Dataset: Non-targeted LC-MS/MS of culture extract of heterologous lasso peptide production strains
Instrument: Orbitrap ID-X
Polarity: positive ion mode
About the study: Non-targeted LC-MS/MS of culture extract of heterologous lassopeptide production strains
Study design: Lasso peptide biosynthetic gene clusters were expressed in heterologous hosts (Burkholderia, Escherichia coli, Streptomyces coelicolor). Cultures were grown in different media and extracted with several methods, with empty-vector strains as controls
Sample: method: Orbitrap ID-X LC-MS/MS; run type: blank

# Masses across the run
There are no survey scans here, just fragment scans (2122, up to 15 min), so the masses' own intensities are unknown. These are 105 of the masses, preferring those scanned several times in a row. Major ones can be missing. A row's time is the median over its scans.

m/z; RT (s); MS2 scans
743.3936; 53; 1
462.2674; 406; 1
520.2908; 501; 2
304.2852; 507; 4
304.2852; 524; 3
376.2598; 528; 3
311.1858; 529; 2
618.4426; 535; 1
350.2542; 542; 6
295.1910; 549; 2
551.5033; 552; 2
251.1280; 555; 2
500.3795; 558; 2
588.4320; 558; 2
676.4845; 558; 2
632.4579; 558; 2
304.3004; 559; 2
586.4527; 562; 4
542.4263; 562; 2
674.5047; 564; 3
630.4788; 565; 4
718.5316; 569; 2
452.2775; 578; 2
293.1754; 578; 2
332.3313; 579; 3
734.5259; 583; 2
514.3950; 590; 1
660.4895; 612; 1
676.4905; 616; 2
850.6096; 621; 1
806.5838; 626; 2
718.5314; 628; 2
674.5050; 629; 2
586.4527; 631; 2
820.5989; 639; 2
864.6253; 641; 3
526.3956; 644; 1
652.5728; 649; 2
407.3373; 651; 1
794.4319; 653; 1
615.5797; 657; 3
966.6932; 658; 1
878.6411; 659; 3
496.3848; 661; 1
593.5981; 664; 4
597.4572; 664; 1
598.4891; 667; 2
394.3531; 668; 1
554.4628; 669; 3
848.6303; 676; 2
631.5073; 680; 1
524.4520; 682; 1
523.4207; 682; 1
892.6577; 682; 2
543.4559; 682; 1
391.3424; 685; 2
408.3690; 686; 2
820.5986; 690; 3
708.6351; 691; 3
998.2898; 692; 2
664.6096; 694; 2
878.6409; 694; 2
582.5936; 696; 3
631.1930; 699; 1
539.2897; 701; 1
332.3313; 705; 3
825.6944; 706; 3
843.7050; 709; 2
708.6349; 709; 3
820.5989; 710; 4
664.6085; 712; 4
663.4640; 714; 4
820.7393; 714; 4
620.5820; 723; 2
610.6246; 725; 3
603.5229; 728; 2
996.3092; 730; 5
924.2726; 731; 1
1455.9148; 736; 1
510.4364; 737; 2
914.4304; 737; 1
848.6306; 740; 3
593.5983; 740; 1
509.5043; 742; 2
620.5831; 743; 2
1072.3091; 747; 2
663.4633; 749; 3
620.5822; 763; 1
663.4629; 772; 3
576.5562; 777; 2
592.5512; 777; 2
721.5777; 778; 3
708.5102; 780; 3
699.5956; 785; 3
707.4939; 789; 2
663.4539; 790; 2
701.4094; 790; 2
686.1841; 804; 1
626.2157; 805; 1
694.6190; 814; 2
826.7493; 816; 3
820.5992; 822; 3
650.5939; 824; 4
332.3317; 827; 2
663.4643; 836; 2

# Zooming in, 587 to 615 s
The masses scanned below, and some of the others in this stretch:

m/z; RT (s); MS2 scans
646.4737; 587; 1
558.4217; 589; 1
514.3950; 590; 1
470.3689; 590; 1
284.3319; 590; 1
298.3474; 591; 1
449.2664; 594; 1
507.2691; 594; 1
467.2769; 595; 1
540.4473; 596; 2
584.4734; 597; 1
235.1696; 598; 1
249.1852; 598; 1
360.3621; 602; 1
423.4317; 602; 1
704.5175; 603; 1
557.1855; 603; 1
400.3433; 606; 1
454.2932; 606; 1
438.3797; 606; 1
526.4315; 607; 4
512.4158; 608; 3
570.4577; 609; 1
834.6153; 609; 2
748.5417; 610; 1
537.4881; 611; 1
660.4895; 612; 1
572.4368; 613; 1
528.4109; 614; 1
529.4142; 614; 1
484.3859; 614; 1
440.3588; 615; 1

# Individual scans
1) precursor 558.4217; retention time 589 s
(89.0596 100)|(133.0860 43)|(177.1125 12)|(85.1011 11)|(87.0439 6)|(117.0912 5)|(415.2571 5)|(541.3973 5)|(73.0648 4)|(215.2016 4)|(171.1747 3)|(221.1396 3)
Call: [M+NH4]+ of C27H56O10; best candidate, uncertain: CCCCCCCCCOCCOCCOCCOCCOCCOCCOCCOCCOCCO.
Ranked candidates for C27H56O10 [M+NH4]+: CCCCCCCCCOCCOCCOCCOCCOCCOCCOCCOCCOCCO: 0.70; other: 0.30

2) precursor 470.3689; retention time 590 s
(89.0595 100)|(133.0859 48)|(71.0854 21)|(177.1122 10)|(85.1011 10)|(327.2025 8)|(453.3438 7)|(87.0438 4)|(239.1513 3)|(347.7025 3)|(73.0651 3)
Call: [M+NH4]+ of C23H48O8; best candidate, uncertain: CCCCCCCCCOCCOCCOCCOCCOCCOCCOCCO.
Ranked candidates for C23H48O8 [M+NH4]+: CCCCCCCCCOCCOCCOCCOCCOCCOCCOCCO: 0.61; other: 0.39

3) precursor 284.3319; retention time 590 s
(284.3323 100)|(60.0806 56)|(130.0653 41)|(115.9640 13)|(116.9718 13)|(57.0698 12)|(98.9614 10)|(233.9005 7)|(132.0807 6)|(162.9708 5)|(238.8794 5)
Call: [M]+ of C19H42N; probably cetrimonium, CCCCCCCCCCCCCCCC[N+](C)(C)C or a near isomer.

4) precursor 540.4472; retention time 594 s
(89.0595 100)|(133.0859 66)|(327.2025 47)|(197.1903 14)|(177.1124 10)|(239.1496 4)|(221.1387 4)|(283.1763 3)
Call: [M+NH4]+ of C28H58O8; a weak lead is CCCCCCCCCCCCCCOCCOCCOCCOCCOCCOCCOCCO or something close to it.

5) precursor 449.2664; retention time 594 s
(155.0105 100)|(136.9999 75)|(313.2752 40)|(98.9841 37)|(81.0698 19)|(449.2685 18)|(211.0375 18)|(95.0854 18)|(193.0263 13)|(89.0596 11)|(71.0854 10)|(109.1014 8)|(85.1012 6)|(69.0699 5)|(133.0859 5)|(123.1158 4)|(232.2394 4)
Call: Best ion formula, uncertain: C22H42O7P+. Another ion of the same compound would help confirm this.

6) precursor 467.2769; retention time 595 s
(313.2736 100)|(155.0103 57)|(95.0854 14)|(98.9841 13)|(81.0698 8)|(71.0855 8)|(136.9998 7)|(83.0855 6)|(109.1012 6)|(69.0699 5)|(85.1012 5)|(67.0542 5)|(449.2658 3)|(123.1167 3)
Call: Best ion formula, uncertain: C22H44O8P+.

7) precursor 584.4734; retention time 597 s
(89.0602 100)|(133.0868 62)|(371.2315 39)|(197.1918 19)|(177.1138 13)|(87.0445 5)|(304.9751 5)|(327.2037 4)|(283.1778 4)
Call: Composition C30H66NO9+; not identified further. A better scan would help confirm this.

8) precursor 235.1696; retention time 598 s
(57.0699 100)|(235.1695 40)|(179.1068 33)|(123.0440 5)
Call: [M+H]+ of C15H22O2; best candidate, uncertain: 3,5-Ditert-butyl-4-hydroxybenzaldehyde, CC(C)(C)c1cc(C=O)cc(C(C)(C)C)c1O.
Ranked candidates for C15H22O2 [M+H]+: 3,5-Ditert-butyl-4-hydroxybenzaldehyde, CC(C)(C)c1cc(C=O)cc(C(C)(C)C)c1O: 0.56; 3,5-Di-tert-butylsalicylaldehyde, CC(C)(C)c1cc(C=O)c(O)c(C(C)(C)C)c1: 0.06; other: 0.38

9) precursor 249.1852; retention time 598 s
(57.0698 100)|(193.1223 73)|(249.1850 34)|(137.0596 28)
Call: Likely 3',5'-Bis(tert-butyl)-4'-hydroxyacetophenone, CC(=O)c1cc(C(C)(C)C)c(O)c(C(C)(C)C)c1 (C16H24O2, [M+H]+).
Ranked candidates for C16H24O2 [M+H]+: 3',5'-Bis(tert-butyl)-4'-hydroxyacetophenone, CC(=O)c1cc(C(C)(C)C)c(O)c(C(C)(C)C)c1: 0.76; 1-(3,5-ditert-butyl-2-hydroxyphenyl)ethanone, CC(=O)c1cc(C(C)(C)C)cc(C(C)(C)C)c1O: 0.03; 7-tert-butyl-2,2,8-trimethyl-3,4-dihydrochromen-6-ol, Cc1c2c(cc(O)c1C(C)(C)C)CCC(C)(C)O2: 0.03; other: 0.18

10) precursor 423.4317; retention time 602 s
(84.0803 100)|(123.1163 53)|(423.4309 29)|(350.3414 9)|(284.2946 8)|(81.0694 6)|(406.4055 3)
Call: [M+H]+ of C27H54N2O; probably N-(2,2,6,6-tetramethylpiperidin-4-yl)octadecanamide, CCCCCCCCCCCCCCCCCC(=O)NC1CC(C)(C)NC(C)(C)C1 or a near isomer.

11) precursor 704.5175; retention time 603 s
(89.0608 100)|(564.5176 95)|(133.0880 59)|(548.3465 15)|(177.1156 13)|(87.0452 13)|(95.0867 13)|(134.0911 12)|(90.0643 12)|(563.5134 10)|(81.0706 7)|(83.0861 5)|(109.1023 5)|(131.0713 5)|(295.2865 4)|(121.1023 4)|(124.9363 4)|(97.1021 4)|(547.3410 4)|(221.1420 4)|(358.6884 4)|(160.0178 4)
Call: Composition C34H74NO13+; not identified further. A better scan would help confirm this.

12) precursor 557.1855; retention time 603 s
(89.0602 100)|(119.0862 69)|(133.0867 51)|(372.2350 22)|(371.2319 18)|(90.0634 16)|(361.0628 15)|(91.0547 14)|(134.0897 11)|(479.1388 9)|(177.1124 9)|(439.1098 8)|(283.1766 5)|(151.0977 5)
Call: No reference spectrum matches. Formula: undetermined. Fragments with one fitting formula: 151.0977 C7H11N4+, 91.0547 C7H7+, 89.0602 C4H9O2+. Often a marker: 89.0602 (polyethylene glycol unit); isomers are possible.

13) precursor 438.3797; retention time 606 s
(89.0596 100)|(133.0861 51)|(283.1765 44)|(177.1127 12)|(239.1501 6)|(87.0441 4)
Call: Ion C23H52NO6+, likely [M+NH4]+ of C23H48O6; structure open. Likely class: Organooxygen compounds.
Ranked candidates for C23H48O6 [M+NH4]+: 2-[2-[2-[2-(2-tridecoxyethoxy)ethoxy]ethoxy]ethoxy]ethanol, CCCCCCCCCCCCCOCCOCCOCCOCCOCCO: 0.13; CCCCCCCCCCCC(C)OCCOCCOCCOCCOCCO (in silico): 0.08; CCCCCCCC(CCCCC)OCCOCCOCCOCCOCCO: 0.03; other: 0.76

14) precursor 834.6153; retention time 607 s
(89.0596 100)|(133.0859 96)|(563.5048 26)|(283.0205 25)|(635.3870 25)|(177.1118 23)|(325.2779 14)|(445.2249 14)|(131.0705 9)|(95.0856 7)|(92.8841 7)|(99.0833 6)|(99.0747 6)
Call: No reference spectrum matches. Formula: undetermined. Fragments with one fitting formula: 131.0705 C6H11O3+, 95.0856 C7H11+, 89.0596 C4H9O2+. Often a marker: 89.0596 (polyethylene glycol unit); isomers are possible.

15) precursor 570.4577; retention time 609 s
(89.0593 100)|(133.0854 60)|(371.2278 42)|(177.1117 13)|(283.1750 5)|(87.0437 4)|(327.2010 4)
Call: Ion C29H64NO9+, likely [M+NH4]+ of C29H60O9; structure open. Likely class: Organooxygen compounds.
Ranked candidates for C29H60O9 [M+NH4]+: CCCCCCCCCCCC(C)OCCOCCOCCOCCOCCOCCOCCOCCO: 0.26; CCCCCCCCCCCCCOCCOCCOCCOCCOCCOCCOCCOCCO: 0.14; CCCCCCCCCCC(CC)OCCOCCOCCOCCOCCOCCOCCOCCO (in silico): 0.04; CCCCCCC(CCCCCC)OCCOCCOCCOCCOCCOCCOCCOCCO (in silico): 0.03; other: 0.53

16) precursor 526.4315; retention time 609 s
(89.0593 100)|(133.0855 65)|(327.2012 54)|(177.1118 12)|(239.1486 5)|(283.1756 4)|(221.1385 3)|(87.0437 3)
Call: Ion C27H60NO8+, likely [M+NH4]+ of C27H56O8; structure open.
Ranked candidates for C27H56O8 [M+NH4]+: CCCCCCCCCCCCCOCCOCCOCCOCCOCCOCCOCCO: 0.19; CCCCCCCCCCCC(C)OCCOCCOCCOCCOCCOCCOCCO (in silico): 0.10; other: 0.71

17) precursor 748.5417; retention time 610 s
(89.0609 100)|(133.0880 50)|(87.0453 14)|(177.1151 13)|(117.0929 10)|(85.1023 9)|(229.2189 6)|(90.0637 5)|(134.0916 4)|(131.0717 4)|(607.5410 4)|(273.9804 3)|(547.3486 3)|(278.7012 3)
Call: Best ion formula, uncertain: C36H78NO14+.

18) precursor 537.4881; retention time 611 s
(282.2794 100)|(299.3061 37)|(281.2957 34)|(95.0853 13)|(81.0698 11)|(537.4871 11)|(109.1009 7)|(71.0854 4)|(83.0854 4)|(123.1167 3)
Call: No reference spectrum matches. Formula: undetermined. Fragments with one fitting formula: 109.1009 C8H13+, 95.0853 C7H11+, 81.0698 C6H9+.

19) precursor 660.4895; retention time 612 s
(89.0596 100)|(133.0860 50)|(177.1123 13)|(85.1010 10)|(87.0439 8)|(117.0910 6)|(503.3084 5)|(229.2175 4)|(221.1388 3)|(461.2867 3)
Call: [M+NH4]+ of C32H66O12; a weak lead is CCCCCCCCCCOCCOCCOCCOCCOCCOCCOCCOCCOCCOCCOCCO or something close to it. Likely class: Organooxygen compounds.

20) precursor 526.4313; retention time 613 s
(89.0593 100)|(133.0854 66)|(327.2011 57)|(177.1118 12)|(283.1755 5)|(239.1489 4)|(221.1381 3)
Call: Ion C27H60NO8+, likely [M+NH4]+ of C27H56O8; structure open.
Ranked candidates for C27H56O8 [M+NH4]+: CCCCCCCCCCCCCOCCOCCOCCOCCOCCOCCOCCO: 0.19; CCCCCCCCCCCC(C)OCCOCCOCCOCCOCCOCCOCCO (in silico): 0.10; other: 0.71

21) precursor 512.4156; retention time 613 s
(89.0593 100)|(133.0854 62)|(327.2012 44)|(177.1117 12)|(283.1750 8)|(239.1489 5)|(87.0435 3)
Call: Ion C26H58NO8+, likely [M+NH4]+ of C26H54O8; structure open.

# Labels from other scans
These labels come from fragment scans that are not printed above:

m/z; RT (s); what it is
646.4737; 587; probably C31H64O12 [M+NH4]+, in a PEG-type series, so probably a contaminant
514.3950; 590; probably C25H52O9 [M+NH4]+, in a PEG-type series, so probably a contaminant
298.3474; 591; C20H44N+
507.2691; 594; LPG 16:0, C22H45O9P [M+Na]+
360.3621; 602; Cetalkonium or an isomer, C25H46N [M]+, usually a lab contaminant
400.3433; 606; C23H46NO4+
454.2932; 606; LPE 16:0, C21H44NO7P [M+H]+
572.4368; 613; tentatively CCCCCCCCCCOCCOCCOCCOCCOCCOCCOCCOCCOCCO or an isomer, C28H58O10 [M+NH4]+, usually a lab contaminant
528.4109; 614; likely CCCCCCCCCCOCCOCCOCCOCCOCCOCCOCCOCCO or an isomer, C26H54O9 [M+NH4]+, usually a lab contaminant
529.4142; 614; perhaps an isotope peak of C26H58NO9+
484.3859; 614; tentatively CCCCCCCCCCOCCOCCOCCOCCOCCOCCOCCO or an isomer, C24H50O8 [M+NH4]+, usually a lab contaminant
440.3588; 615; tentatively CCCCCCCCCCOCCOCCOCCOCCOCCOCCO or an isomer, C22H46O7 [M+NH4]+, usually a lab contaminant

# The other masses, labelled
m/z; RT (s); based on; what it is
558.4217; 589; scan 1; tentatively CCCCCCCCCOCCOCCOCCOCCOCCOCCOCCOCCOCCO, C27H56O10 [M+NH4]+, usually a lab contaminant
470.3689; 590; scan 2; tentatively CCCCCCCCCOCCOCCOCCOCCOCCOCCOCCO, C23H48O8 [M+NH4]+, usually a lab contaminant
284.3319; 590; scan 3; likely cetrimonium or an isomer, C19H42N [M]+, usually a lab contaminant
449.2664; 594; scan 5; tentatively C22H42O7P+
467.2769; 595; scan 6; tentatively C22H44O8P+
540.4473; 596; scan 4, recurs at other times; tentatively CCCCCCCCCCCCCCOCCOCCOCCOCCOCCOCCOCCO or an isomer, C28H58O8 [M+NH4]+, usually a lab contaminant (perhaps background, or a peak's tail)
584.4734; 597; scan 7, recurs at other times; probably C30H66NO9+ (perhaps background, or a peak's tail)
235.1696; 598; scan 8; tentatively 3,5-Ditert-butyl-4-hydroxybenzaldehyde, C15H22O2 [M+H]+, usually a lab contaminant
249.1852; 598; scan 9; likely 3',5'-Bis(tert-butyl)-4'-hydroxyacetophenone, C16H24O2 [M+H]+, usually a lab contaminant
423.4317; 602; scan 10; likely N-(2,2,6,6-tetramethylpiperidin-4-yl)octadecanamide or an isomer, C27H54N2O [M+H]+, usually a lab contaminant
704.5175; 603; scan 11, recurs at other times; probably C34H74NO13+ (perhaps background, or a peak's tail)
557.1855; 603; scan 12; no label
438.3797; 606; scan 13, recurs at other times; probably C23H48O6 [M+NH4]+ (perhaps background, or a peak's tail)
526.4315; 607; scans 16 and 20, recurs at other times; probably C27H56O8 [M+NH4]+ (perhaps background, or a peak's tail)
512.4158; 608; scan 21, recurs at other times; probably C26H54O8 [M+NH4]+ (perhaps background, or a peak's tail)
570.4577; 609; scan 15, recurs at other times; probably C29H60O9 [M+NH4]+ (perhaps background, or a peak's tail)
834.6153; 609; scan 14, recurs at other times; no label (perhaps background, or a peak's tail)
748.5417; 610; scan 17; tentatively C36H78NO14+
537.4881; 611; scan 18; no label
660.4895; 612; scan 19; tentatively CCCCCCCCCCOCCOCCOCCOCCOCCOCCOCCOCCOCCOCCOCCO or an isomer, C32H66O12 [M+NH4]+, usually a lab contaminant